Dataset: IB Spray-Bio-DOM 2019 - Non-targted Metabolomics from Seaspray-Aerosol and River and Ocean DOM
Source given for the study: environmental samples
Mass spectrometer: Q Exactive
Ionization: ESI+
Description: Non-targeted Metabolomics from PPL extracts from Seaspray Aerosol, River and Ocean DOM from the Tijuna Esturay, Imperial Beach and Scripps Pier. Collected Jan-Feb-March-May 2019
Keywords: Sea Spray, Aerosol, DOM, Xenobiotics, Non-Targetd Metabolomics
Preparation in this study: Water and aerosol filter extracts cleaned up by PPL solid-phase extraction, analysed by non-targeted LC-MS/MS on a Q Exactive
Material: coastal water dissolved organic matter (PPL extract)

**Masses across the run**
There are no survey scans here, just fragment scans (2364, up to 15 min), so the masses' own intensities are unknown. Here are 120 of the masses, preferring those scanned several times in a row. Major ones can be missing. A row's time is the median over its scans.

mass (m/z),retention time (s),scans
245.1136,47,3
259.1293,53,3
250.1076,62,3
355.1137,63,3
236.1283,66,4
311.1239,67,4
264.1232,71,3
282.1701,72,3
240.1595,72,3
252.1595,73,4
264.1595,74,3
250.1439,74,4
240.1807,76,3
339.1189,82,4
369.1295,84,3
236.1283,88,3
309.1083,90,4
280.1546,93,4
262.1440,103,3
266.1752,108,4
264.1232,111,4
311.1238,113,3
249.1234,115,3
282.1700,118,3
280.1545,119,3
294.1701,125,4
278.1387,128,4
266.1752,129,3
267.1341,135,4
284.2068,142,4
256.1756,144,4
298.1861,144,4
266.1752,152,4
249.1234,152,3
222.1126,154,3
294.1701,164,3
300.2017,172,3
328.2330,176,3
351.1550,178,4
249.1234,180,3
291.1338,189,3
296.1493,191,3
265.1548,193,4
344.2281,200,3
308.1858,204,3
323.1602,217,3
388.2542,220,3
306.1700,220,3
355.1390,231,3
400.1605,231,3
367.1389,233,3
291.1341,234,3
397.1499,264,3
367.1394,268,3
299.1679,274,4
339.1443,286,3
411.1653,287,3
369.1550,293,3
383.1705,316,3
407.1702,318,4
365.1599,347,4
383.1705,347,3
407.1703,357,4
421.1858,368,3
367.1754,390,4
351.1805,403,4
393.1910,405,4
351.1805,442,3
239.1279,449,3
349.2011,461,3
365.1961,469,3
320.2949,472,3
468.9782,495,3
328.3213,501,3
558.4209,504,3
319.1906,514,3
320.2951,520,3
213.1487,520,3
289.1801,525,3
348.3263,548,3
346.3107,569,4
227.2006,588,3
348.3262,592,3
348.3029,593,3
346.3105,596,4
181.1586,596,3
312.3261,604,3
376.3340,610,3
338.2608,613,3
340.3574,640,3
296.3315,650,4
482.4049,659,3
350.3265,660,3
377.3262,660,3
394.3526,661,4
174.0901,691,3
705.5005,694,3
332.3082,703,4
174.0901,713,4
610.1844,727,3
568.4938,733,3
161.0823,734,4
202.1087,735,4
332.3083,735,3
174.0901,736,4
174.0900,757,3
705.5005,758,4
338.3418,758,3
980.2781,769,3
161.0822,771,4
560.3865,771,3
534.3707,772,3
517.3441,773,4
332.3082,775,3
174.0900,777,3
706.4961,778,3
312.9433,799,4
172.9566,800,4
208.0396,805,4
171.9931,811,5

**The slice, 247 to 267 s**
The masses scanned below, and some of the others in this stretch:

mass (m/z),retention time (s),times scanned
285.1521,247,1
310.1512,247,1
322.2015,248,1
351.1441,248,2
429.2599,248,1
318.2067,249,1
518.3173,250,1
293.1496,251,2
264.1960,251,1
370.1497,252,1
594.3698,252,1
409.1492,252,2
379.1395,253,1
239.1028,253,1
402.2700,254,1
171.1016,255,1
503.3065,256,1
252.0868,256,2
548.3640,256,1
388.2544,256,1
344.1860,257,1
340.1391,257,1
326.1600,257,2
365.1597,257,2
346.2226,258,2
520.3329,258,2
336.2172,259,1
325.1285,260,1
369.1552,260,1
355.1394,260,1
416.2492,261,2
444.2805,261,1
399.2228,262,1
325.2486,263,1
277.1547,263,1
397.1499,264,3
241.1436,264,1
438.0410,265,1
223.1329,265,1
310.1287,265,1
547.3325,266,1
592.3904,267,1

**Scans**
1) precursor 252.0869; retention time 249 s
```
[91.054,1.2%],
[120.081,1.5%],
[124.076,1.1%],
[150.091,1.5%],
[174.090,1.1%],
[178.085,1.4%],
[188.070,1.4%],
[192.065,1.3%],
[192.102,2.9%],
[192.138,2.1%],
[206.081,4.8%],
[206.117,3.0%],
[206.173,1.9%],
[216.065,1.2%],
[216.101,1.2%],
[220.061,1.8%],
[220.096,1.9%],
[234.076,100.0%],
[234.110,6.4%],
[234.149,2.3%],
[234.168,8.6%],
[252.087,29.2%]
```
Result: Ion formula C12H14NO5+; adduct and structure open.
Assigned peaks: 252.087: C12H14NO5+ (precursor); 234.076: C12H12NO4+ (loss of H2O); 206.081: C11H12NO3+ (loss of CH2O2)

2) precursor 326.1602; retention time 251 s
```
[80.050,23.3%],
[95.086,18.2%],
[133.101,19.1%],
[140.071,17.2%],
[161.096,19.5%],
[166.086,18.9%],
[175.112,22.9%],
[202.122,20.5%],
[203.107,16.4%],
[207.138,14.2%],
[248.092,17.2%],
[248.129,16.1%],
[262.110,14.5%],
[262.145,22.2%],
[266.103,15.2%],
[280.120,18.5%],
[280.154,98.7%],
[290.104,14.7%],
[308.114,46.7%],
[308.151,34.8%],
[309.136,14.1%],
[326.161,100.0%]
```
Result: Ion C16H24NO6+, likely [M+H]+ of C16H23NO6; structure open. Likely class: Carboxylic acids and derivatives.
Ranked candidates for C16H23NO6 [M+H]+: COC(=O)CC1C(C(C)=CC=CC(C)C(=O)O)CNC1C(=O)O (in silico): 9%; CC(=CC=CC(C)(C)C(=O)O)C1CNC(C(=O)O)C1CC(=O)O: 6%; COC(=O)C(C)C=CC=C(C)C1CNC(C(=O)O)C1CC(=O)O (in silico): 3%; none of these: 82%
Assigned peaks: 326.161: C16H24NO6+ (precursor); 280.154: C15H22NO4+ (loss of CH2O2); 266.103: C13H16NO5+ (loss of C3H8O); 248.129: C14H18NO3+ (loss of C2H6O3); 248.092: C13H14NO4+; 207.138: C13H19O2+; 203.107: C13H15O2+; 202.122: C13H16NO+; 175.112: C12H15O+; 166.086: C9H12NO2+; 161.096: C11H13O+; 140.071: C7H10NO2+; 133.101: C10H13+; 95.086: C7H11+; 80.050: C5H6N+

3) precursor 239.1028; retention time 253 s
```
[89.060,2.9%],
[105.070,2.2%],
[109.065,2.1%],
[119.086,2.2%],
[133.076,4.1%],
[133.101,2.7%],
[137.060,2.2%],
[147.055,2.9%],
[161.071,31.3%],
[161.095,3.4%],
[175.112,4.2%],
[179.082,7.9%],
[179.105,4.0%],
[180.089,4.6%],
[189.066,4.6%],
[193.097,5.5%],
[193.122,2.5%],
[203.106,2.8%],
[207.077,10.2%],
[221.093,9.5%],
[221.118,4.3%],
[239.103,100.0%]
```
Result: Ion C11H15N2O4+, likely [M+H]+ of C11H14N2O4; structure open.
Ranked candidates for C11H14N2O4 [M+H]+: 3-[5-(3-methoxy-3-oxopropyl)pyrazin-2-yl]propanoic acid, COC(=O)CCc1cnc(CCC(=O)O)cn1: 17%; none of these: 83%
Assigned peaks: 239.103: C11H15N2O4+ (precursor); 221.093: C11H13N2O3+ (loss of H2O); 207.077: C10H11N2O3+ (loss of CH4O); 193.097: C10H13N2O2+ (loss of CH2O2); 189.066: C10H9N2O2+; 180.089: C9H12N2O2+•; 179.082: C9H11N2O2+ (loss of C2H4O2); 161.071: C9H9N2O+ (loss of C2H6O3); 147.055: C8H7N2O+ (loss of C3H8O3); 137.060: C8H9O2+; 133.101: C10H13+; 133.076: C8H9N2+; 119.086: C9H11+; 109.065: C7H9O+; 105.070: C8H9+; 89.060: C4H9O2+

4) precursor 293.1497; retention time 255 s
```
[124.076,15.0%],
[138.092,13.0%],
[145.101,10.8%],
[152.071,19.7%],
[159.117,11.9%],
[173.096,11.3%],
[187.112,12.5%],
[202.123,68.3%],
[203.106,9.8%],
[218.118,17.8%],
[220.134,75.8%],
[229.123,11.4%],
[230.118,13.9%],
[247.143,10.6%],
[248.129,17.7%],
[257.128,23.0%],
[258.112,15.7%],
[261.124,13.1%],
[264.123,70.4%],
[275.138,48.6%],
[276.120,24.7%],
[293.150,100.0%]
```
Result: Ion C15H21N2O4+, likely [M+H]+ of C15H20N2O4; structure open.
Assigned peaks: 293.150: C15H21N2O4+ (precursor); 264.123: C14H18NO4+ (loss of CH3N); 261.124: C14H17N2O3+ (loss of CH4O); 258.112: C15H16NO3+ (loss of H2O + NH3); 257.128: C15H17N2O2+ (loss of 2 H2O); 248.129: C14H18NO3+ (loss of CH3NO); 230.118: C14H16NO2+ (loss of CH5NO2); 220.134: C13H18NO2+ (loss of C2H3NO2); 218.118: C13H16NO2+ (loss of C2H5NO2); 203.106: C13H15O2+ (loss of C2H6N2O2); 202.123: C13H16NO+ (loss of C2H5NO3); 187.112: C13H15O+; 173.096: C12H13O+; 159.117: C12H15+; 152.071: C8H10NO2+; 145.101: C11H13+; 138.092: C8H12NO+; 124.076: C7H10NO+

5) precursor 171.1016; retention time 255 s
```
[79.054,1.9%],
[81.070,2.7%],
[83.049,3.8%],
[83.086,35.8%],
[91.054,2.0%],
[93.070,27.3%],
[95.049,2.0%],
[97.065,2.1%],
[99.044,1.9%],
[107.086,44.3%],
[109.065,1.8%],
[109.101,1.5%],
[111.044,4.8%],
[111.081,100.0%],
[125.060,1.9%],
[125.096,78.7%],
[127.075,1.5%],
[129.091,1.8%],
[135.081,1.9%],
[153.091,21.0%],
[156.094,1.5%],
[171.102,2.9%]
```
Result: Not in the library, but it fragments like 3-phenyllactic acid (O=C(O)C(O)Cc1ccccc1) offset by +4.0313 = +H4. Ion C9H15O3+, neutral C9H14O3. Likely change: four more hydrogens. The link is tentative.
Assigned peaks: 171.102: C9H15O3+ (precursor); 153.091: C9H13O2+ (loss of H2O); 135.081: C9H11O+ (loss of 2 H2O); 125.096: C8H13O+ (loss of CH2O2); 125.060: C7H9O2+ (loss of C2H6O); 111.081: C7H11O+ (loss of C2H4O2); 109.101: C8H13+ (loss of CH2O3); 107.086: C8H11+ (loss of CH2O2 + H2O); 93.070: C7H9+ (loss of C2H6O3); 91.054: C7H7+; 83.086: C6H11+ (loss of C3H4O3); 81.070: C6H9+ (loss of C3H6O3); 79.054: C6H7+ (loss of C3H8O3)

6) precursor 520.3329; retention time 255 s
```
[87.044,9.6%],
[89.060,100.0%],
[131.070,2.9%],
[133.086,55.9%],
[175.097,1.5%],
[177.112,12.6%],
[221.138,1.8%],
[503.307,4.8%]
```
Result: undecaethylene glycol, C22H46O12, [M+NH4]+, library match (level 2). SMILES OCCOCCOCCOCCOCCOCCOCCOCCOCCOCCOCCO. Compound class: Organic oxygen compounds > Organooxygen compounds.
Assigned peaks: 503.307: C22H47O12+ (loss of NH3); 221.138: C10H21O5+; 177.112: C8H17O4+; 175.097: C8H15O4+; 133.086: C6H13O3+; 131.070: C6H11O3+; 89.060: C4H9O2+; 87.044: C4H7O2+

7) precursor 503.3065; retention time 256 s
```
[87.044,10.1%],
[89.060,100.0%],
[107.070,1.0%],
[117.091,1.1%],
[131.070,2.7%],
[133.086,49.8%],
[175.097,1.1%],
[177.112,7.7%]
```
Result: Elutes with scan 6, and together they fit one molecule, C22H46O12, as [M+NH4]+ there and [M+H]+ here. C22H46O12, seen as [M+H]+. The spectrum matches undecaethylene glycol, OCCOCCOCCOCCOCCOCCOCCOCCOCCOCCOCCO (MSI level 2). Compound class: Organic oxygen compounds > Organooxygen compounds.
Assigned peaks: 177.112: C8H17O4+; 175.097: C8H15O4+; 133.086: C6H13O3+; 131.070: C6H11O3+; 117.091: C6H13O2+; 107.070: C4H11O3+; 89.060: C4H9O2+; 87.044: C4H7O2+

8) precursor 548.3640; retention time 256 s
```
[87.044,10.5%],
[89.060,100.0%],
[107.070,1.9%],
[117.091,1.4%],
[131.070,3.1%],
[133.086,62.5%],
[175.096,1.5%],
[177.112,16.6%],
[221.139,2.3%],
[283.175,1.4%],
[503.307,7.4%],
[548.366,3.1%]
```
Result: Ion C24H54NO12+, likely [M+NH4]+ of C24H50O12; structure open. Likely class: Organooxygen compounds.
Ranked candidates for C24H50O12 [M+NH4]+: CCOCCOCCOCCOCCOCCOCCOCCOCCOCCOCCOCCO (in silico): 13%; none of these: 87%
Assigned peaks: 548.366: C24H54NO12+ (precursor); 503.307: C22H47O12+ (loss of C2H7N); 177.112: C8H17O4+; 133.086: C6H13O3+; 89.060: C4H9O2+; 87.044: C4H7O2+

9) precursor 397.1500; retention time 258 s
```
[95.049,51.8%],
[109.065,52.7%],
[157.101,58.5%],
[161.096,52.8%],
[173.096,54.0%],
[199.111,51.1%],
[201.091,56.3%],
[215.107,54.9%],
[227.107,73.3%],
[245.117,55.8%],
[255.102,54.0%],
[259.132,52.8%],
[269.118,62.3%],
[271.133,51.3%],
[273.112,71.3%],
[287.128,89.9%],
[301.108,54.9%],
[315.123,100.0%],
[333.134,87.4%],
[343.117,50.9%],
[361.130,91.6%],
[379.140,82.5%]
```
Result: Ion C19H25O9+, likely [M+H]+ of C19H24O9; structure open.
Assigned peaks: 379.140: C19H23O8+ (loss of H2O); 343.117: C19H19O6+ (loss of 3 H2O); 333.134: C18H21O6+ (loss of CH2O2 + H2O); 315.123: C18H19O5+; 287.128: C17H19O4+; 273.112: C16H17O4+; 271.133: C17H19O3+; 269.118: C17H17O3+; 259.132: C16H19O3+; 255.102: C16H15O3+; 245.117: C15H17O3+; 227.107: C15H15O2+; 215.107: C14H15O2+; 201.091: C13H13O2+; 199.111: C14H15O+; 173.096: C12H13O+; 161.096: C11H13O+; 157.101: C12H13+; 109.065: C7H9O+; 95.049: C6H7O+

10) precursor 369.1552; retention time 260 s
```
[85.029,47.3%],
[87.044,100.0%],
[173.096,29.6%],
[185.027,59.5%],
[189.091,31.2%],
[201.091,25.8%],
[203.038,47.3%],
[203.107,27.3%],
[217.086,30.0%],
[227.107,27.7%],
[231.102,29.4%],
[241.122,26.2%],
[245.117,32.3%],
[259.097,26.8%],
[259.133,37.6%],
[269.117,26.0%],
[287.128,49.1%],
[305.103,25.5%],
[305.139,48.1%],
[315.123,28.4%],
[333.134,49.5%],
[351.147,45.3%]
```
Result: Likely calcium adduct ion: CaC12H29N2O8+.

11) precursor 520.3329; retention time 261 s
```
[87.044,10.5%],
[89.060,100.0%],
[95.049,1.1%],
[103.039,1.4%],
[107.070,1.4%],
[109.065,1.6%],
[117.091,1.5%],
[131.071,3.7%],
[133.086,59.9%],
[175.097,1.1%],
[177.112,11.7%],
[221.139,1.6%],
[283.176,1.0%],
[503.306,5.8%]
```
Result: [M+NH4]+ of undecaethylene glycol (C22H46O12); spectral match. OCCOCCOCCOCCOCCOCCOCCOCCOCCOCCOCCO A positional isomer or stereoisomer could give the same spectrum. Belongs to Organooxygen compounds.
Assigned peaks: 503.306: C22H47O12+ (loss of NH3); 221.139: C10H21O5+; 177.112: C8H17O4+; 175.097: C8H15O4+; 133.086: C6H13O3+; 131.071: C6H11O3+; 89.060: C4H9O2+; 87.044: C4H7O2+

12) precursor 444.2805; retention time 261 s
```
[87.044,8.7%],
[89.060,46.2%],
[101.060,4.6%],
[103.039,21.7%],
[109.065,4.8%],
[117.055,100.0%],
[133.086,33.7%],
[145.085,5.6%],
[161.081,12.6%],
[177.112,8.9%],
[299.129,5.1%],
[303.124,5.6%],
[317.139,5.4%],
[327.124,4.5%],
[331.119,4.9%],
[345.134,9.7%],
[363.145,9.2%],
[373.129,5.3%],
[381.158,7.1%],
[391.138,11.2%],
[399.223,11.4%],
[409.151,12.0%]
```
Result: Ion C19H42NO10+, likely [M+NH4]+ of C19H38O10; structure open. A better scan would help confirm this.
Assigned peaks: 399.223: C17H35O10+ (loss of C2H7N); 177.112: C8H17O4+; 161.081: C7H13O4+; 145.085: C7H13O3+; 133.086: C6H13O3+; 117.055: C5H9O3+; 109.065: C7H9O+; 103.039: C4H7O3+; 101.060: C5H9O2+; 89.060: C4H9O2+; 87.044: C4H7O2+

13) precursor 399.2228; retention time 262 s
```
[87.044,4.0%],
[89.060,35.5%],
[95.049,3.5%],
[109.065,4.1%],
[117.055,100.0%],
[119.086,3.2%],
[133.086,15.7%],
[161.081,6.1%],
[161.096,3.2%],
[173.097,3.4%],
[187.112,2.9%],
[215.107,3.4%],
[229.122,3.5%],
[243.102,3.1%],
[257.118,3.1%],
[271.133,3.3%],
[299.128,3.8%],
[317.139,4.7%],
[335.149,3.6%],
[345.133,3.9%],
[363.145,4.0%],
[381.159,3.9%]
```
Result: [M+H]+ of C17H34O10; a weak lead is COC(=O)COCCOCCOCCOCCOCCOCCOCCO or something close to it.
Ranked candidates for C17H34O10 [M+H]+: COC(=O)COCCOCCOCCOCCOCCOCCOCCO: 35%; O=C(O)CCOCCOCCOCCOCCOCCOCCOCCO: 5%; none of these: 60%
Assigned peaks: 161.081: C7H13O4+; 133.086: C6H13O3+; 117.055: C5H9O3+; 109.065: C7H9O+; 89.060: C4H9O2+; 87.044: C4H7O2+

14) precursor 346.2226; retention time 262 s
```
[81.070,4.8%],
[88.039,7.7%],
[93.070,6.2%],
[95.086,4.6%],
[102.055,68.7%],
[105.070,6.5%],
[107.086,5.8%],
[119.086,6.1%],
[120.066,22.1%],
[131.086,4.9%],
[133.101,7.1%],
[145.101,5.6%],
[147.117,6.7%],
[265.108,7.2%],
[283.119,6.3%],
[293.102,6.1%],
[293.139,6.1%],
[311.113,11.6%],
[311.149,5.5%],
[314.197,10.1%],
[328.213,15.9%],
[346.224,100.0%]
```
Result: Ion C17H32NO6+, likely [M+H]+ of C17H31NO6; structure open.
Ranked candidates for C17H31NO6 [M+H]+: CC(O)C(NC(=O)CCCCCCCCCCCC(=O)O)C(=O)O: 18%; none of these: 82%
Assigned peaks: 346.224: C17H32NO6+ (precursor); 328.213: C17H30NO5+ (loss of H2O); 147.117: C11H15+; 145.101: C11H13+; 133.101: C10H13+; 131.086: C10H11+; 120.066: C4H10NO3+; 119.086: C9H11+; 107.086: C8H11+; 105.070: C8H9+; 102.055: C4H8NO2+; 95.086: C7H11+; 93.070: C7H9+; 88.039: C3H6NO2+; 81.070: C6H9+

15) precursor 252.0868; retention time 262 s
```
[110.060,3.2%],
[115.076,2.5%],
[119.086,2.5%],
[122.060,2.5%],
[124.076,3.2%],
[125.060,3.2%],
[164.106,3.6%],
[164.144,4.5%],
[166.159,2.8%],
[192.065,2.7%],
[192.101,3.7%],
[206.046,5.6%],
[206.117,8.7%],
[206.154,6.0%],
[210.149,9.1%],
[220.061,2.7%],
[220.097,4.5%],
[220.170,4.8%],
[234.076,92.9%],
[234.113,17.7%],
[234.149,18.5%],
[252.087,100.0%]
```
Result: Ion formula C12H14NO5+; adduct and structure open.
Assigned peaks: 252.087: C12H14NO5+ (precursor); 234.076: C12H12NO4+ (loss of H2O); 206.046: C10H8NO4+ (loss of C2H6O)

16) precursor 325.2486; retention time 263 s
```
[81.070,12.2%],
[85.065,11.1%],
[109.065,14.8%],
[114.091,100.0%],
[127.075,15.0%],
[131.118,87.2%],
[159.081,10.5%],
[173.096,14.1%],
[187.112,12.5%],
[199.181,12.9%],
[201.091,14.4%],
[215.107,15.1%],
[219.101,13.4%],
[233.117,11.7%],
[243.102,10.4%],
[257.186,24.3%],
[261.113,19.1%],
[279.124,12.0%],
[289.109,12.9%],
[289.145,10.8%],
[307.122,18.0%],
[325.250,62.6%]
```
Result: Tentative composition C18H33N2O3+.
Assigned peaks: 325.250: C18H33N2O3+ (precursor); 257.186: C13H25N2O3+ (loss of C5H8); 199.181: C11H23N2O+; 173.096: C12H13O+; 159.081: C11H11O+; 131.118: C6H15N2O+; 127.075: C7H11O2+; 114.091: C6H12NO+; 109.065: C7H9O+; 85.065: C5H9O+; 81.070: C6H9+

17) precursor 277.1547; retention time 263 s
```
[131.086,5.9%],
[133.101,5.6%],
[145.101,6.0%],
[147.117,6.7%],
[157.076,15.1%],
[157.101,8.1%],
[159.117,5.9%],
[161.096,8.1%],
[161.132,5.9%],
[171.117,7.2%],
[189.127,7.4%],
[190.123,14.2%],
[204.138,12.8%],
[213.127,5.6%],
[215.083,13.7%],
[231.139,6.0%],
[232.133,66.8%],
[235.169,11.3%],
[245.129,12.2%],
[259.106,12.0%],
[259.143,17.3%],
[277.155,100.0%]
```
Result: Ion formula C15H21N2O3+; adduct and structure open. A better scan would help confirm this.
Assigned peaks: 277.155: C15H21N2O3+ (precursor); 245.129: C14H17N2O2+ (loss of CH4O); 232.133: C14H18NO2+ (loss of CH3NO); 204.138: C13H18NO+ (loss of C2H3NO2); 190.123: C12H16NO+ (loss of C3H5NO2); 189.127: C13H17O+ (loss of C2H4N2O2); 171.117: C13H15+; 161.132: C12H17+; 161.096: C11H13O+; 159.117: C12H15+; 157.101: C12H13+; 157.076: C10H9N2+; 147.117: C11H15+; 145.101: C11H13+; 133.101: C10H13+; 131.086: C10H11+

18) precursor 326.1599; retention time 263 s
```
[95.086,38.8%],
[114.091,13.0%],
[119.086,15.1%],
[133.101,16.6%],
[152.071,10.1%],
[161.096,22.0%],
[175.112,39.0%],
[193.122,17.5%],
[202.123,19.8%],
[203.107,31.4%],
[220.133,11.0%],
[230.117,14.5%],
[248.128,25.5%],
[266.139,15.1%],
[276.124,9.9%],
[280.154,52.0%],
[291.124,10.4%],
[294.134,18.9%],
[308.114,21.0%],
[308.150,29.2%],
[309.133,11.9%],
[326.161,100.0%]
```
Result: Ion C16H24NO6+, likely [M+H]+ of C16H23NO6; structure open. Likely class: Carboxylic acids and derivatives.
Assigned peaks: 326.161: C16H24NO6+ (precursor); 309.133: C16H21O6+ (loss of NH3); 308.150: C16H22NO5+ (loss of H2O); 294.134: C15H20NO5+ (loss of CH4O); 291.124: C16H19O5+ (loss of H2O + NH3); 280.154: C15H22NO4+ (loss of CH2O2); 276.124: C15H18NO4+; 266.139: C14H20NO4+ (loss of C2H4O2); 248.128: C14H18NO3+ (loss of C2H6O3); 230.117: C14H16NO2+; 220.133: C13H18NO2+; 203.107: C13H15O2+; 202.123: C13H16NO+; 193.122: C12H17O2+; 175.112: C12H15O+; 161.096: C11H13O+; 152.071: C8H10NO2+; 133.101: C10H13+; 119.086: C9H11+; 114.091: C6H12NO+; 95.086: C7H11+

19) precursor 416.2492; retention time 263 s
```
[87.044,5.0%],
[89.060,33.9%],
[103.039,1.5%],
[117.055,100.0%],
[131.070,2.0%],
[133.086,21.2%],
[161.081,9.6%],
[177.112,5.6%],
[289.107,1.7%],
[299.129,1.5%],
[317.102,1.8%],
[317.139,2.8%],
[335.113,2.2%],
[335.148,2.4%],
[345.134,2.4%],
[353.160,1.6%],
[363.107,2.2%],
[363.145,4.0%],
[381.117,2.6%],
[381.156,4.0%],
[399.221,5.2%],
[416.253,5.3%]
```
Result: Appears at about the same time as scan 13, and the two masses fit one molecule, C17H34O10, as [M+H]+ there and [M+NH4]+ here. [M+NH4]+ of C17H34O10; a weak lead is COC(=O)COCCOCCOCCOCCOCCOCCOCCO or something close to it. Likely class: Carboxylic acids and derivatives.
Ranked candidates for C17H34O10 [M+NH4]+: COC(=O)COCCOCCOCCOCCOCCOCCOCCO: 38%; none of these: 62%
Assigned peaks: 416.253: C17H38NO10+ (precursor); 177.112: C8H17O4+; 161.081: C7H13O4+; 133.086: C6H13O3+; 117.055: C5H9O3+; 89.060: C4H9O2+; 87.044: C4H7O2+

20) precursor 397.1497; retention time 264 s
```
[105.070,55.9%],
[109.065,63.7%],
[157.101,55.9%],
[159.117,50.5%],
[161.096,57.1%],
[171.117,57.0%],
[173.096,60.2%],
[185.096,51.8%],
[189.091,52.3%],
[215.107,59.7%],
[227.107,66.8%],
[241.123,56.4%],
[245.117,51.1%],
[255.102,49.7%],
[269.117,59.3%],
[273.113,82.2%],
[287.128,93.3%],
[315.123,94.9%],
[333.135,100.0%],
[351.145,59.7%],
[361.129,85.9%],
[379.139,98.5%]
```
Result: Ion C19H25O9+, likely [M+H]+ of C19H24O9; structure open.
Assigned peaks: 379.139: C19H23O8+ (loss of H2O); 361.129: C19H21O7+ (loss of 2 H2O); 351.145: C18H23O7+ (loss of CH2O2); 315.123: C18H19O5+; 287.128: C17H19O4+; 273.113: C16H17O4+; 269.117: C17H17O3+; 255.102: C16H15O3+; 245.117: C15H17O3+; 241.123: C16H17O2+; 227.107: C15H15O2+; 215.107: C14H15O2+; 189.091: C12H13O2+; 185.096: C13H13O+; 173.096: C12H13O+; 171.117: C13H15+; 161.096: C11H13O+; 159.117: C12H15+; 157.101: C12H13+; 109.065: C7H9O+; 105.070: C8H9+

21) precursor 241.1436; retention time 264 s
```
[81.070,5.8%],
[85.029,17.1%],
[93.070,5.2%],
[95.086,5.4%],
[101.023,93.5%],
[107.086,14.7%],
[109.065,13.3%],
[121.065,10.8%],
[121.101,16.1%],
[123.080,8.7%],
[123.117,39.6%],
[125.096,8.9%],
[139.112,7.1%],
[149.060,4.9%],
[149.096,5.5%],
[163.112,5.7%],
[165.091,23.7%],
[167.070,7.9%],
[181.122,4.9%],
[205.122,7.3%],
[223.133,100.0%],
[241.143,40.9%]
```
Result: Ion C13H21O4+, likely [M+H]+ of C13H20O4; structure open.
Assigned peaks: 241.143: C13H21O4+ (precursor); 223.133: C13H19O3+ (loss of H2O); 205.122: C13H17O2+ (loss of 2 H2O); 181.122: C11H17O2+ (loss of C2H4O2); 167.070: C9H11O3+ (loss of C4H10O); 165.091: C10H13O2+ (loss of C3H8O2); 163.112: C11H15O+ (loss of C2H6O3); 149.096: C10H13O+ (loss of C3H8O3); 139.112: C9H15O+; 125.096: C8H13O+; 123.117: C9H15+; 123.080: C8H11O+; 121.101: C9H13+; 121.065: C8H9O+; 109.065: C7H9O+; 107.086: C8H11+; 101.023: C4H5O3+; 95.086: C7H11+; 93.070: C7H9+; 85.029: C4H5O2+; 81.070: C6H9+

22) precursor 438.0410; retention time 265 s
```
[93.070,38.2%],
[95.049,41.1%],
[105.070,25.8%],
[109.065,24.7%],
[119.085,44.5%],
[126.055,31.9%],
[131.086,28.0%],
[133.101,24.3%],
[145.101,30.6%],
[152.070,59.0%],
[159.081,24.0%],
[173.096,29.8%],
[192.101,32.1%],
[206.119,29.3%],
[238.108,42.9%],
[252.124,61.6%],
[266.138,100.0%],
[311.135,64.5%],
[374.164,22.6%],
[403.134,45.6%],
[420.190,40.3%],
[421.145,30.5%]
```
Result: Fragments with one fitting formula: 173.096 C12H13O+, 152.070 C8H10NO2+, 145.101 C11H13+, 133.101 C10H13+, 131.086 C10H11+, 126.055 C6H8NO2+, 119.085 C9H11+, 109.065 C7H9O+, 105.070 C8H9+, 95.049 C6H7O+, 93.070 C7H9+.

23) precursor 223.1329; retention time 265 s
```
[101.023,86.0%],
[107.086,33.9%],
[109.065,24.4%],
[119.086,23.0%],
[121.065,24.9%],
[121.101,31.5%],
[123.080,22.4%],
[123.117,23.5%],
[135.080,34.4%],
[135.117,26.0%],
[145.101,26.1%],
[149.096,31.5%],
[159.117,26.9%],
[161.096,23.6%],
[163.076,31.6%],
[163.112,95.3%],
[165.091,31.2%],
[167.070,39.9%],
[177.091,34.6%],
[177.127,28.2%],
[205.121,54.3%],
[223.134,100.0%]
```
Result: Ion formula C13H19O3+; adduct and structure open.
Assigned peaks: 223.134: C13H19O3+ (precursor); 177.127: C12H17O+ (loss of CH2O2); 177.091: C11H13O2+ (loss of C2H6O); 167.070: C9H11O3+ (loss of C4H8); 165.091: C10H13O2+ (loss of C3H6O); 163.112: C11H15O+ (loss of C2H4O2); 163.076: C10H11O2+ (loss of C3H8O); 161.096: C11H13O+ (loss of C2H6O2); 159.117: C12H15+ (loss of CH2O2 + H2O); 149.096: C10H13O+ (loss of C3H6O2); 145.101: C11H13+ (loss of C2H6O3); 135.117: C10H15+ (loss of C3H4O3); 135.080: C9H11O+ (loss of C4H8O2); 123.117: C9H15+; 123.080: C8H11O+; 121.101: C9H13+; 121.065: C8H9O+; 119.086: C9H11+; 109.065: C7H9O+; 107.086: C8H11+; 101.023: C4H5O3+

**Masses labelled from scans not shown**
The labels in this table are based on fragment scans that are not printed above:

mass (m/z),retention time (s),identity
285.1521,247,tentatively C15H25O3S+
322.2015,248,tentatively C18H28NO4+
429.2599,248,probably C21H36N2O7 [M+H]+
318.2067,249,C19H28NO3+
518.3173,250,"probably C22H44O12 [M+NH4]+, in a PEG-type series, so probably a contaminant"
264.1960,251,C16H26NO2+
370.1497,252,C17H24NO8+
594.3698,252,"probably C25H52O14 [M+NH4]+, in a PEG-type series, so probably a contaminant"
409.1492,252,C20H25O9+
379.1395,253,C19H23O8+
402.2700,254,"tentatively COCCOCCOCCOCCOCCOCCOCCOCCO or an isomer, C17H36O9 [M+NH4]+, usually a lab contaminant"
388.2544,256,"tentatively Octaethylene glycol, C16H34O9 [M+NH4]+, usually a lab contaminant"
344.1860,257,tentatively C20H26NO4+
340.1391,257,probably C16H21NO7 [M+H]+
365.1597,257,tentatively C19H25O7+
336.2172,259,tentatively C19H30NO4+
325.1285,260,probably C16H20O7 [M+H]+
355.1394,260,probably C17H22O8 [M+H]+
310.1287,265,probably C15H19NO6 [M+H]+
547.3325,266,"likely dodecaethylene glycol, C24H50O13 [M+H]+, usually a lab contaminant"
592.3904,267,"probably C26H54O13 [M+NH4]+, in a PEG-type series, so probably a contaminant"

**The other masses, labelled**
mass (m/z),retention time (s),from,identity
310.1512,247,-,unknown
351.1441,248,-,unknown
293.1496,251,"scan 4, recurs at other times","probably C15H20N2O4 [M+H]+ (perhaps background, or a peak's tail)"
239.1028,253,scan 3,probably C11H14N2O4 [M+H]+
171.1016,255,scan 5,C9H15O3+
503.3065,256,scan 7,"putatively undecaethylene glycol, C22H46O12 [M+H]+, usually a lab contaminant"
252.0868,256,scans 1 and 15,C12H14NO5+
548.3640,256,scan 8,"probably C24H50O12 [M+NH4]+, in a PEG-type series, so probably a contaminant"
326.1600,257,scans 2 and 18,probably C16H23NO6 [M+H]+
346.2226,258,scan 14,probably C17H31NO6 [M+H]+
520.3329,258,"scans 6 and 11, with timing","probably [M+NH4]+ of the molecule that gives 503.3065 (putatively undecaethylene glycol), usually a lab contaminant"
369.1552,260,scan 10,probably a calcium adduct ion
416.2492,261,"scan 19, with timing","probably [M+NH4]+ of the molecule that gives 399.2228 (tentatively COC(=O)COCCOCCOCCOCCOCCOCCOCCO or an isomer), usually a lab contaminant"
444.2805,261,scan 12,"probably C19H38O10 [M+NH4]+, in a PEG-type series, so probably a contaminant"
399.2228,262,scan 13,"tentatively COC(=O)COCCOCCOCCOCCOCCOCCOCCO or an isomer, C17H34O10 [M+H]+, usually a lab contaminant"
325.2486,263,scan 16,tentatively C18H33N2O3+
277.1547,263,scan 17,probably C15H21N2O3+
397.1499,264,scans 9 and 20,probably C19H24O9 [M+H]+
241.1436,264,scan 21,probably C13H20O4 [M+H]+
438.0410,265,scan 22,unknown
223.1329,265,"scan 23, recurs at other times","C13H19O3+ (perhaps background, or a peak's tail)"

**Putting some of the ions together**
- At 256 s, 2 masses probably come from one molecule, putatively undecaethylene glycol (C22H46O12), usually a lab contaminant: 503.3065 [M+H]+ and 520.3329 [M+NH4]+.
- At 262 s, 2 masses probably come from one molecule, tentatively COC(=O)COCCOCCOCCOCCOCCOCCOCCO or an isomer (C17H34O10), usually a lab contaminant: 399.2228 [M+H]+ and 416.2492 [M+NH4]+.